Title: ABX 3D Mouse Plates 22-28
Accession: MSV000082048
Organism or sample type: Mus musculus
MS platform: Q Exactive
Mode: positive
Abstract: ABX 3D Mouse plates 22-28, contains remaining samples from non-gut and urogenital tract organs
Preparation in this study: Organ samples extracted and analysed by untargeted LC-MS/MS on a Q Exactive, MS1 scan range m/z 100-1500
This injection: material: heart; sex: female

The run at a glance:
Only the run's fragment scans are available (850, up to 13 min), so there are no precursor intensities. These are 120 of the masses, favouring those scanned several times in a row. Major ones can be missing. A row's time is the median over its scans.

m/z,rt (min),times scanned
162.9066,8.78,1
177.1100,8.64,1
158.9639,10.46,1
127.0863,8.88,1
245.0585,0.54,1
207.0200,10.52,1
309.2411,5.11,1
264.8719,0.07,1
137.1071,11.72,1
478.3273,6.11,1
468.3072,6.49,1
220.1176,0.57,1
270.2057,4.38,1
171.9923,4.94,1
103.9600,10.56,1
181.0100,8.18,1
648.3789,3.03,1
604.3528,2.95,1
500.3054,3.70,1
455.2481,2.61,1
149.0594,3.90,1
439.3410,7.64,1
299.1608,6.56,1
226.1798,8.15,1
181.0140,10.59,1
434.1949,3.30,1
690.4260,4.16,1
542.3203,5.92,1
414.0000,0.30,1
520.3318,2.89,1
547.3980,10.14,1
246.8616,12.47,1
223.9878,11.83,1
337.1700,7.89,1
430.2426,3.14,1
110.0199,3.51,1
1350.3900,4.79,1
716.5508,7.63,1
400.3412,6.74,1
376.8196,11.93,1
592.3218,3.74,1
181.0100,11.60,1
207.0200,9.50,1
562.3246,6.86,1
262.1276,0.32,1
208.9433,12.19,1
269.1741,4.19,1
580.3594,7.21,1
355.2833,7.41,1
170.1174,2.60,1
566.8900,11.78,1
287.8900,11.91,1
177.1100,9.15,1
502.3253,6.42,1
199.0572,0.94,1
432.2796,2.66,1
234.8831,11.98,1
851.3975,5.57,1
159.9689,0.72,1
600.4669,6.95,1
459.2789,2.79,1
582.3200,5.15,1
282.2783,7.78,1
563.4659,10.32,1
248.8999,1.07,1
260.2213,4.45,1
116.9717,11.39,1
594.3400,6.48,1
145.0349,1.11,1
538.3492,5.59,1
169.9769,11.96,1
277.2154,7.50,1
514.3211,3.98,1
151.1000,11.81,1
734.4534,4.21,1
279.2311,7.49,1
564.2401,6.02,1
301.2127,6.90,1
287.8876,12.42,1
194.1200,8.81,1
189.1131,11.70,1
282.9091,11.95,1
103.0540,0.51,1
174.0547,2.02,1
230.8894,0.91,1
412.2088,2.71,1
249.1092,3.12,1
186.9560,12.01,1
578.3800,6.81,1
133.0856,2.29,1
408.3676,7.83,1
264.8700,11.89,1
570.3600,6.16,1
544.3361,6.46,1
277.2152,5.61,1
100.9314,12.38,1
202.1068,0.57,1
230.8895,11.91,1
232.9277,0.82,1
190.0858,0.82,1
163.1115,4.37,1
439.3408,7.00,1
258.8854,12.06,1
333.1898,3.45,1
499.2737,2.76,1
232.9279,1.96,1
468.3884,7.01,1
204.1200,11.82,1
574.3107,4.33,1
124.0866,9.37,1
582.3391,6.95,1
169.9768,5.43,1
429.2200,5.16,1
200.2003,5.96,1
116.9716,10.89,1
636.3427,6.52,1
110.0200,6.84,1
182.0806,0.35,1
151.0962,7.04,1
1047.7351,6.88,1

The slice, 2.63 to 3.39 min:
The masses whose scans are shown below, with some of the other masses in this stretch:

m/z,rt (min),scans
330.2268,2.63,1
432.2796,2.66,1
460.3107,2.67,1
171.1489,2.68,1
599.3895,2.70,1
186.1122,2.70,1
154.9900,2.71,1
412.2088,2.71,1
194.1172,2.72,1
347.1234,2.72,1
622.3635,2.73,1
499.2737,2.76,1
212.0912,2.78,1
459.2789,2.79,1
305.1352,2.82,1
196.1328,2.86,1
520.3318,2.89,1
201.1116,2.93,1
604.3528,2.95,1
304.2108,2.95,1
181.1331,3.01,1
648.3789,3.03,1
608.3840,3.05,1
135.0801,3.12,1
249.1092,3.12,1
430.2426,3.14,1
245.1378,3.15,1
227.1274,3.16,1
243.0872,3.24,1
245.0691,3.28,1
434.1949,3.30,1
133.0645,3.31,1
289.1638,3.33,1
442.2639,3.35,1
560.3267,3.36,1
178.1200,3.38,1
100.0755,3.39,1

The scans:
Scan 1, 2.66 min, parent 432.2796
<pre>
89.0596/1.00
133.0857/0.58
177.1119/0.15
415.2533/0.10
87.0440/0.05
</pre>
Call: Likely Nonaethylene glycol, OCCOCCOCCOCCOCCOCCOCCOCCOCCO (C18H38O10, [M+NH4]+). Class: Organooxygen compounds.
Assigned peaks: 415.2533 = C18H39O10+ loss of NH3; 177.1119 = C8H17O4+ (*CCOCCOCCOCCO); 133.0857 = C6H13O3+ (*CCOCCOCCO); 89.0596 = C4H9O2+ (*CCOCCO); 87.0440 = C4H7O2+
Possible structures for C18H38O10 [M+NH4]+ (probability): 88% Nonaethylene glycol, OCCOCCOCCOCCOCCOCCOCCOCCOCCO; 12% none of these

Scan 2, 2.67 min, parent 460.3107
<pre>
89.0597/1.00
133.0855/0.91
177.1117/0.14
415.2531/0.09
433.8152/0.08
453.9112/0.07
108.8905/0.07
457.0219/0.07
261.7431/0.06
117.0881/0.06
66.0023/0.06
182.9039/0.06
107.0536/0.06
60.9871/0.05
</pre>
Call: Tentatively PEG-10EO, CCOCCOCCOCCOCCOCCOCCOCCOCCOCCO (C20H42O10, [M+NH4]+).
Assigned peaks: 415.2531 = C18H39O10+ loss of C2H7N; 177.1117 = C8H17O4+; 133.0855 = C6H13O3+; 89.0597 = C4H9O2+
Possible structures for C20H42O10 [M+NH4]+ (probability): 51% PEG-10EO, CCOCCOCCOCCOCCOCCOCCOCCOCCOCCO; 49% none of these

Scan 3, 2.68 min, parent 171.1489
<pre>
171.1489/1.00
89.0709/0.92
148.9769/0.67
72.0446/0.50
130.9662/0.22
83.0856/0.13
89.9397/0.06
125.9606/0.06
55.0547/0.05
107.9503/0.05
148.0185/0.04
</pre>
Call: Tentatively 3-Cyclohexyl-1,1-dimethylurea, CN(C)C(=O)NC1CCCCC1 (C9H18N2O, [M+H]+).
Assigned peaks: 171.1489 = C9H19N2O+ (precursor); 89.0709 = C3H9N2O+ loss of C6H10; 83.0856 = C6H11+ loss of C3H8N2O; 72.0446 = C3H6NO+ loss of C6H13N; 55.0547 = C4H7+ loss of C5H12N2O
Possible structures for C9H18N2O [M+H]+ (probability): 59% 3-Cyclohexyl-1,1-dimethylurea, CN(C)C(=O)NC1CCCCC1; 41% none of these

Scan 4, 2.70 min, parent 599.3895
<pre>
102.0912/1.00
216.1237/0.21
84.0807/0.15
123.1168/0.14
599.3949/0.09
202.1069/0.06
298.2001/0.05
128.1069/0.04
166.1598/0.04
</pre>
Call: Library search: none. Formula: undetermined. Fragments with one fitting formula: 123.1168 C9H15+, 102.0912 C5H12NO+, 84.0807 C5H10N+. Possible markers: 84.0807 (lysine or pipecolate immonium).

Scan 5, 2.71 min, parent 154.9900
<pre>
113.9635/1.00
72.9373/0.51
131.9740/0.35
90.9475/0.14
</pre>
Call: Reads as inorganic or metal-containing ion.

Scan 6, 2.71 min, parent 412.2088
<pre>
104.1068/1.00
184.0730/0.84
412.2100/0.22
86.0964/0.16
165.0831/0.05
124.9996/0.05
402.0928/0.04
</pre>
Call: A weak lead: LPC 9:1;O, C17H34NO8P, [M+H]+.
Assigned peaks: 412.2100 = C17H35NO8P+ (precursor); 184.0730 = C5H15NO4P+; 124.9996 = C2H6O4P+; 104.1068 = C5H14NO+; 86.0964 = C5H12N+

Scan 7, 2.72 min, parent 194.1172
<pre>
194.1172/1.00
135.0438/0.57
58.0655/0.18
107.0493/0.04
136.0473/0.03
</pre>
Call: Tentatively (4-carboxyphenyl)methyl-trimethylazanium, C[N+](C)(C)Cc1ccc(C(=O)O)cc1 (C11H16NO2, [M]+).
Assigned peaks: 194.1172 = C11H16NO2+ (precursor); 135.0438 = C8H7O2+ loss of C3H9N; 107.0493 = C7H7O+ loss of C4H9NO; 58.0655 = C3H8N+ loss of C8H8O2
Possible structures for C11H16NO2 [M]+ (probability): 58% (4-carboxyphenyl)methyl-trimethylazanium, C[N+](C)(C)Cc1ccc(C(=O)O)cc1; 6% (3-carboxyphenyl)methyl-trimethylazanium, C[N+](C)(C)Cc1cccc(C(=O)O)c1; 36% none of these

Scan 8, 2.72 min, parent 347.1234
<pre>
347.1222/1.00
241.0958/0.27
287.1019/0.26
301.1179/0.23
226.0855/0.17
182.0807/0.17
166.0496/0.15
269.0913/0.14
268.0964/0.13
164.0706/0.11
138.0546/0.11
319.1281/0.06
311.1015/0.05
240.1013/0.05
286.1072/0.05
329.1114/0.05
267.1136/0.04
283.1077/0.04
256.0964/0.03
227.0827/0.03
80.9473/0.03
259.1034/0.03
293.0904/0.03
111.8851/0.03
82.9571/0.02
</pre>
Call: Likely formula C17H18N2O6 ([M+H]+, ion C17H19N2O6+).
Assigned peaks: 347.1222 = C17H19N2O6+ (precursor); 329.1114 = C17H17N2O5+ loss of H2O; 319.1281 = C16H19N2O5+ loss of CO; 311.1015 = C17H15N2O4+ loss of 2 H2O; 301.1179 = C16H17N2O4+ loss of CH2O2; 293.0904 = C17H13N2O3+ loss of 3 H2O; 287.1019 = C15H15N2O4+ loss of C2H4O2; 286.1072 = C16H16NO4+ loss of CH3NO2; 283.1077 = C16H15N2O3+ loss of CH2O2 + H2O; 269.0913 = C15H13N2O3+ loss of C2H6O3; 268.0964 = C16H14NO3+ loss of CH5NO3; 256.0964 = C15H14NO3+ loss of C2H5NO3; 241.0958 = C14H13N2O2+ loss of C3H6O4; 240.1013 = C15H14NO2+ loss of C2H5NO4; 226.0855 = C14H12NO2+ loss of C3H7NO4; 182.0807 = C9H12NO3+ loss of C8H7NO3; 166.0496 = C8H8NO3+ loss of C9H11NO3; 164.0706 = C9H10NO2+ loss of C8H9NO4; 138.0546 = C7H8NO2+

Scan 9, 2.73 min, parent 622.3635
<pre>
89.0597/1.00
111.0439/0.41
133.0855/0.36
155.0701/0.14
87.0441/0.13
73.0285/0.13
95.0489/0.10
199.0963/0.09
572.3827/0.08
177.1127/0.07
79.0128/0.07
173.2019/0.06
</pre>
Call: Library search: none. Formula: undetermined. Fragments with one fitting formula: 155.0701 C8H11O3+, 133.0855 C6H13O3+, 111.0439 C6H7O2+, 95.0489 C6H7O+, 89.0597 C4H9O2+, 87.0441 C4H7O2+, 73.0285 C3H5O2+. Possible markers: 133.0855 (polyethylene glycol unit), 89.0597 (polyethylene glycol unit).

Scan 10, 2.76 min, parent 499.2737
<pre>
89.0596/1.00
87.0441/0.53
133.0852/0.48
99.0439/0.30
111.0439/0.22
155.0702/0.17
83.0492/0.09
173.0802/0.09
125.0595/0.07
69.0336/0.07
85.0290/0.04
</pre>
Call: Composition C22H43O12+; not identified further.
Assigned peaks: 173.0802 = C8H13O4+; 155.0702 = C8H11O3+; 133.0852 = C6H13O3+; 125.0595 = C7H9O2+; 111.0439 = C6H7O2+; 99.0439 = C5H7O2+; 89.0596 = C4H9O2+; 87.0441 = C4H7O2+; 85.0290 = C4H5O2+; 83.0492 = C5H7O+; 69.0336 = C4H5O+

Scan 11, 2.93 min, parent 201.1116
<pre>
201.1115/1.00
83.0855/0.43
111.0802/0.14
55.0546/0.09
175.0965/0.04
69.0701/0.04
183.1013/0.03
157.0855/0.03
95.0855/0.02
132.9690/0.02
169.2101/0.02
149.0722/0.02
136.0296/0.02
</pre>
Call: Composition C10H17O4+; not identified further. May be an in-source fragment.
Assigned peaks: 201.1115 = C10H17O4+ (precursor); 183.1013 = C10H15O3+ loss of H2O; 175.0965 = C8H15O4+ loss of C2H2; 157.0855 = C8H13O3+ loss of C2H4O; 111.0802 = C7H11O+ loss of C3H6O3; 95.0855 = C7H11+ loss of C3H6O4; 83.0855 = C6H11+ loss of C4H6O4; 69.0701 = C5H9+ loss of C5H8O4; 55.0546 = C4H7+ loss of C6H10O4

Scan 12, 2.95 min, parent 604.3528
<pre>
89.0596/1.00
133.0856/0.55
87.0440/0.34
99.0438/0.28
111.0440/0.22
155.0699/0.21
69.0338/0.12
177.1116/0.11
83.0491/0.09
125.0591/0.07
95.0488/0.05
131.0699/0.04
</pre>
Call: Likely formula C26H50O14 ([M+NH4]+, ion C26H54NO14+).
Assigned peaks: 177.1116 = C8H17O4+; 155.0699 = C8H11O3+; 133.0856 = C6H13O3+; 131.0699 = C6H11O3+; 125.0591 = C7H9O2+; 111.0440 = C6H7O2+; 99.0438 = C5H7O2+; 95.0488 = C6H7O+; 89.0596 = C4H9O2+; 87.0440 = C4H7O2+; 83.0491 = C5H7O+; 69.0338 = C4H5O+

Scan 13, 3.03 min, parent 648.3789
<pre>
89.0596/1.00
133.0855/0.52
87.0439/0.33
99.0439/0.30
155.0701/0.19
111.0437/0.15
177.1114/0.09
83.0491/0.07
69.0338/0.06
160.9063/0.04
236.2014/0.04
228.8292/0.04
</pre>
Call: Likely formula C28H54O15 ([M+NH4]+, ion C28H58NO15+).
Assigned peaks: 236.2014 = C15H26NO+; 177.1114 = C8H17O4+; 155.0701 = C8H11O3+; 133.0855 = C6H13O3+; 111.0437 = C6H7O2+; 99.0439 = C5H7O2+; 89.0596 = C4H9O2+; 87.0439 = C4H7O2+; 83.0491 = C5H7O+; 69.0338 = C4H5O+
Possible structures for C28H54O15 [M+NH4]+ (probability): 14% OCCOCCOCCOCCOCCOCCOC1COC2C(OCCOCCOCCOCCOCCO)COC12 (in silico); 86% none of these

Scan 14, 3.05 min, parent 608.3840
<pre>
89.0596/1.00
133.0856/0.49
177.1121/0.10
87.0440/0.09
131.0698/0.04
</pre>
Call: [M+NH4]+ of C26H54O14. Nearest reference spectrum HO-PEG13-OH, C(COCCOCCOCCOCCOCCOCCO)OCCOCCOCCOCCOCCOCCO; the fit is partial, so an isomer is as likely.
Assigned peaks: 177.1121 = C8H17O4+; 133.0856 = C6H13O3+; 89.0596 = C4H9O2+; 87.0440 = C4H7O2+

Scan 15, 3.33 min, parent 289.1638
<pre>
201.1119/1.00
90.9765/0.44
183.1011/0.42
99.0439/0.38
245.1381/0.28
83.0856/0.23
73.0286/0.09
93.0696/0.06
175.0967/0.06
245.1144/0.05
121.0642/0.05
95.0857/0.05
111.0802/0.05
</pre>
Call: Likely formula C14H24O6 ([M+H]+, ion C14H25O6+).
Assigned peaks: 245.1381 = C12H21O5+ loss of C2H4O; 201.1119 = C10H17O4+ loss of C4H8O2; 183.1011 = C10H15O3+ loss of C4H10O3; 175.0967 = C8H15O4+ loss of C6H10O2; 121.0642 = C8H9O+; 111.0802 = C7H11O+ loss of C7H14O5; 99.0439 = C5H7O2+ loss of C9H18O4; 95.0857 = C7H11+ loss of C7H14O6; 93.0696 = C7H9+ loss of C7H16O6; 83.0856 = C6H11+; 73.0286 = C3H5O2+
Possible structures for C14H24O6 [M+H]+ (probability): 16% O=C1CCCCCCC(=O)OCCOCCOCCO1 (in silico); 84% none of these

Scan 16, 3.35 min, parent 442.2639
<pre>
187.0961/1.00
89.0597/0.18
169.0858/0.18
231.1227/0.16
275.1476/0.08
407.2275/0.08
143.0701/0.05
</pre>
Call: Likely formula C19H36O10 ([M+NH4]+, ion C19H40NO10+).
Assigned peaks: 407.2275 = C19H35O9+ loss of H2O + NH3; 231.1227 = C11H19O5+; 187.0961 = C9H15O4+; 169.0858 = C9H13O3+; 143.0701 = C7H11O3+; 89.0597 = C4H9O2+
Possible structures for C19H36O10 [M+NH4]+ (probability): 16% O=C(O)CCCCCC(=O)OCCOCCOCCOCCOCCOCCO (in silico); 84% none of these

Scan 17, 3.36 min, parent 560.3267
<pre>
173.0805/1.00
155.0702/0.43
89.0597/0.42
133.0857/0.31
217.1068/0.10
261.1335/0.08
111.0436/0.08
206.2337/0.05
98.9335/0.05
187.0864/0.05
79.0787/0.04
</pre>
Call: Tentatively O=C(O)CCCCC(=O)OCCOCCOCCOCCOCCOCCOCCOCCOCCO or a related isomer (C24H46O13, [M+NH4]+).
Assigned peaks: 261.1335 = C12H21O6+; 217.1068 = C10H17O5+; 173.0805 = C8H13O4+; 155.0702 = C8H11O3+; 133.0857 = C6H13O3+; 111.0436 = C6H7O2+; 89.0597 = C4H9O2+
Possible structures for C24H46O13 [M+NH4]+ (probability): 41% O=C(O)CCCCC(=O)OCCOCCOCCOCCOCCOCCOCCOCCOCCO; 59% none of these

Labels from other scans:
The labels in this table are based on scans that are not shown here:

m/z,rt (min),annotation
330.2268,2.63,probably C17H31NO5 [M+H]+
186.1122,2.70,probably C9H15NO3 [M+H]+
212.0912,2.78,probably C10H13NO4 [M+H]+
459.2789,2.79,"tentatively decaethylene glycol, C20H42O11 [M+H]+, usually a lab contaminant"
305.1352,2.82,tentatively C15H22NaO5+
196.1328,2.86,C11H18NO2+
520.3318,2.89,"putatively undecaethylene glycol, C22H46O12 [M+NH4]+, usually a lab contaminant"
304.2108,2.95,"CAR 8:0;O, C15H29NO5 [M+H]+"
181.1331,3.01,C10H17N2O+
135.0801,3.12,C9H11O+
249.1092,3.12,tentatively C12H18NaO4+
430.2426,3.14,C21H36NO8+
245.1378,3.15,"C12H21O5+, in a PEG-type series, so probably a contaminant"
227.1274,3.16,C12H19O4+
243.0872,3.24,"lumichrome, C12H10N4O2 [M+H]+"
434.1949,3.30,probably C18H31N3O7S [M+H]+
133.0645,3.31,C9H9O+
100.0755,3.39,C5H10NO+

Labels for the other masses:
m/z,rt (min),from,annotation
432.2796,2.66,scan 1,"likely Nonaethylene glycol, C18H38O10 [M+NH4]+, usually a lab contaminant"
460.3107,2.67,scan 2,"tentatively PEG-10EO, C20H42O10 [M+NH4]+, usually a lab contaminant"
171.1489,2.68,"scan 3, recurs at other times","tentatively 3-Cyclohexyl-1,1-dimethylurea, C9H18N2O [M+H]+ (perhaps background, or a peak's tail)"
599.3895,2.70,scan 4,unknown
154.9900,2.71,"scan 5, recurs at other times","probably an inorganic or metal-containing ion (perhaps background, or a peak's tail)"
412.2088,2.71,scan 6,"tentatively LPC 9:1;O, C17H34NO8P [M+H]+"
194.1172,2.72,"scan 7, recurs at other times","tentatively (4-carboxyphenyl)methyl-trimethylazanium, C11H16NO2 [M]+, usually a lab contaminant (perhaps background, or a peak's tail)"
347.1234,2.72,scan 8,probably C17H18N2O6 [M+H]+
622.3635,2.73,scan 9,unknown
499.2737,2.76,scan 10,C22H43O12+
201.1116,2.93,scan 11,"C10H17O4+, in a PEG-type series, so probably a contaminant"
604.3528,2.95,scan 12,probably C26H50O14 [M+NH4]+
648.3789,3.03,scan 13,probably C28H54O15 [M+NH4]+
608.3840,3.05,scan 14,"tentatively HO-PEG13-OH or an isomer, C26H54O14 [M+NH4]+, usually a lab contaminant"
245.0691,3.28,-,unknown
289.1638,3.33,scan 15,"probably C14H24O6 [M+H]+, in a PEG-type series, so probably a contaminant"
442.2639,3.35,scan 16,probably C19H36O10 [M+NH4]+
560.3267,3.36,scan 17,"tentatively O=C(O)CCCCC(=O)OCCOCCOCCOCCOCCOCCOCCOCCOCCO or an isomer, C24H46O13 [M+NH4]+, usually a lab contaminant"
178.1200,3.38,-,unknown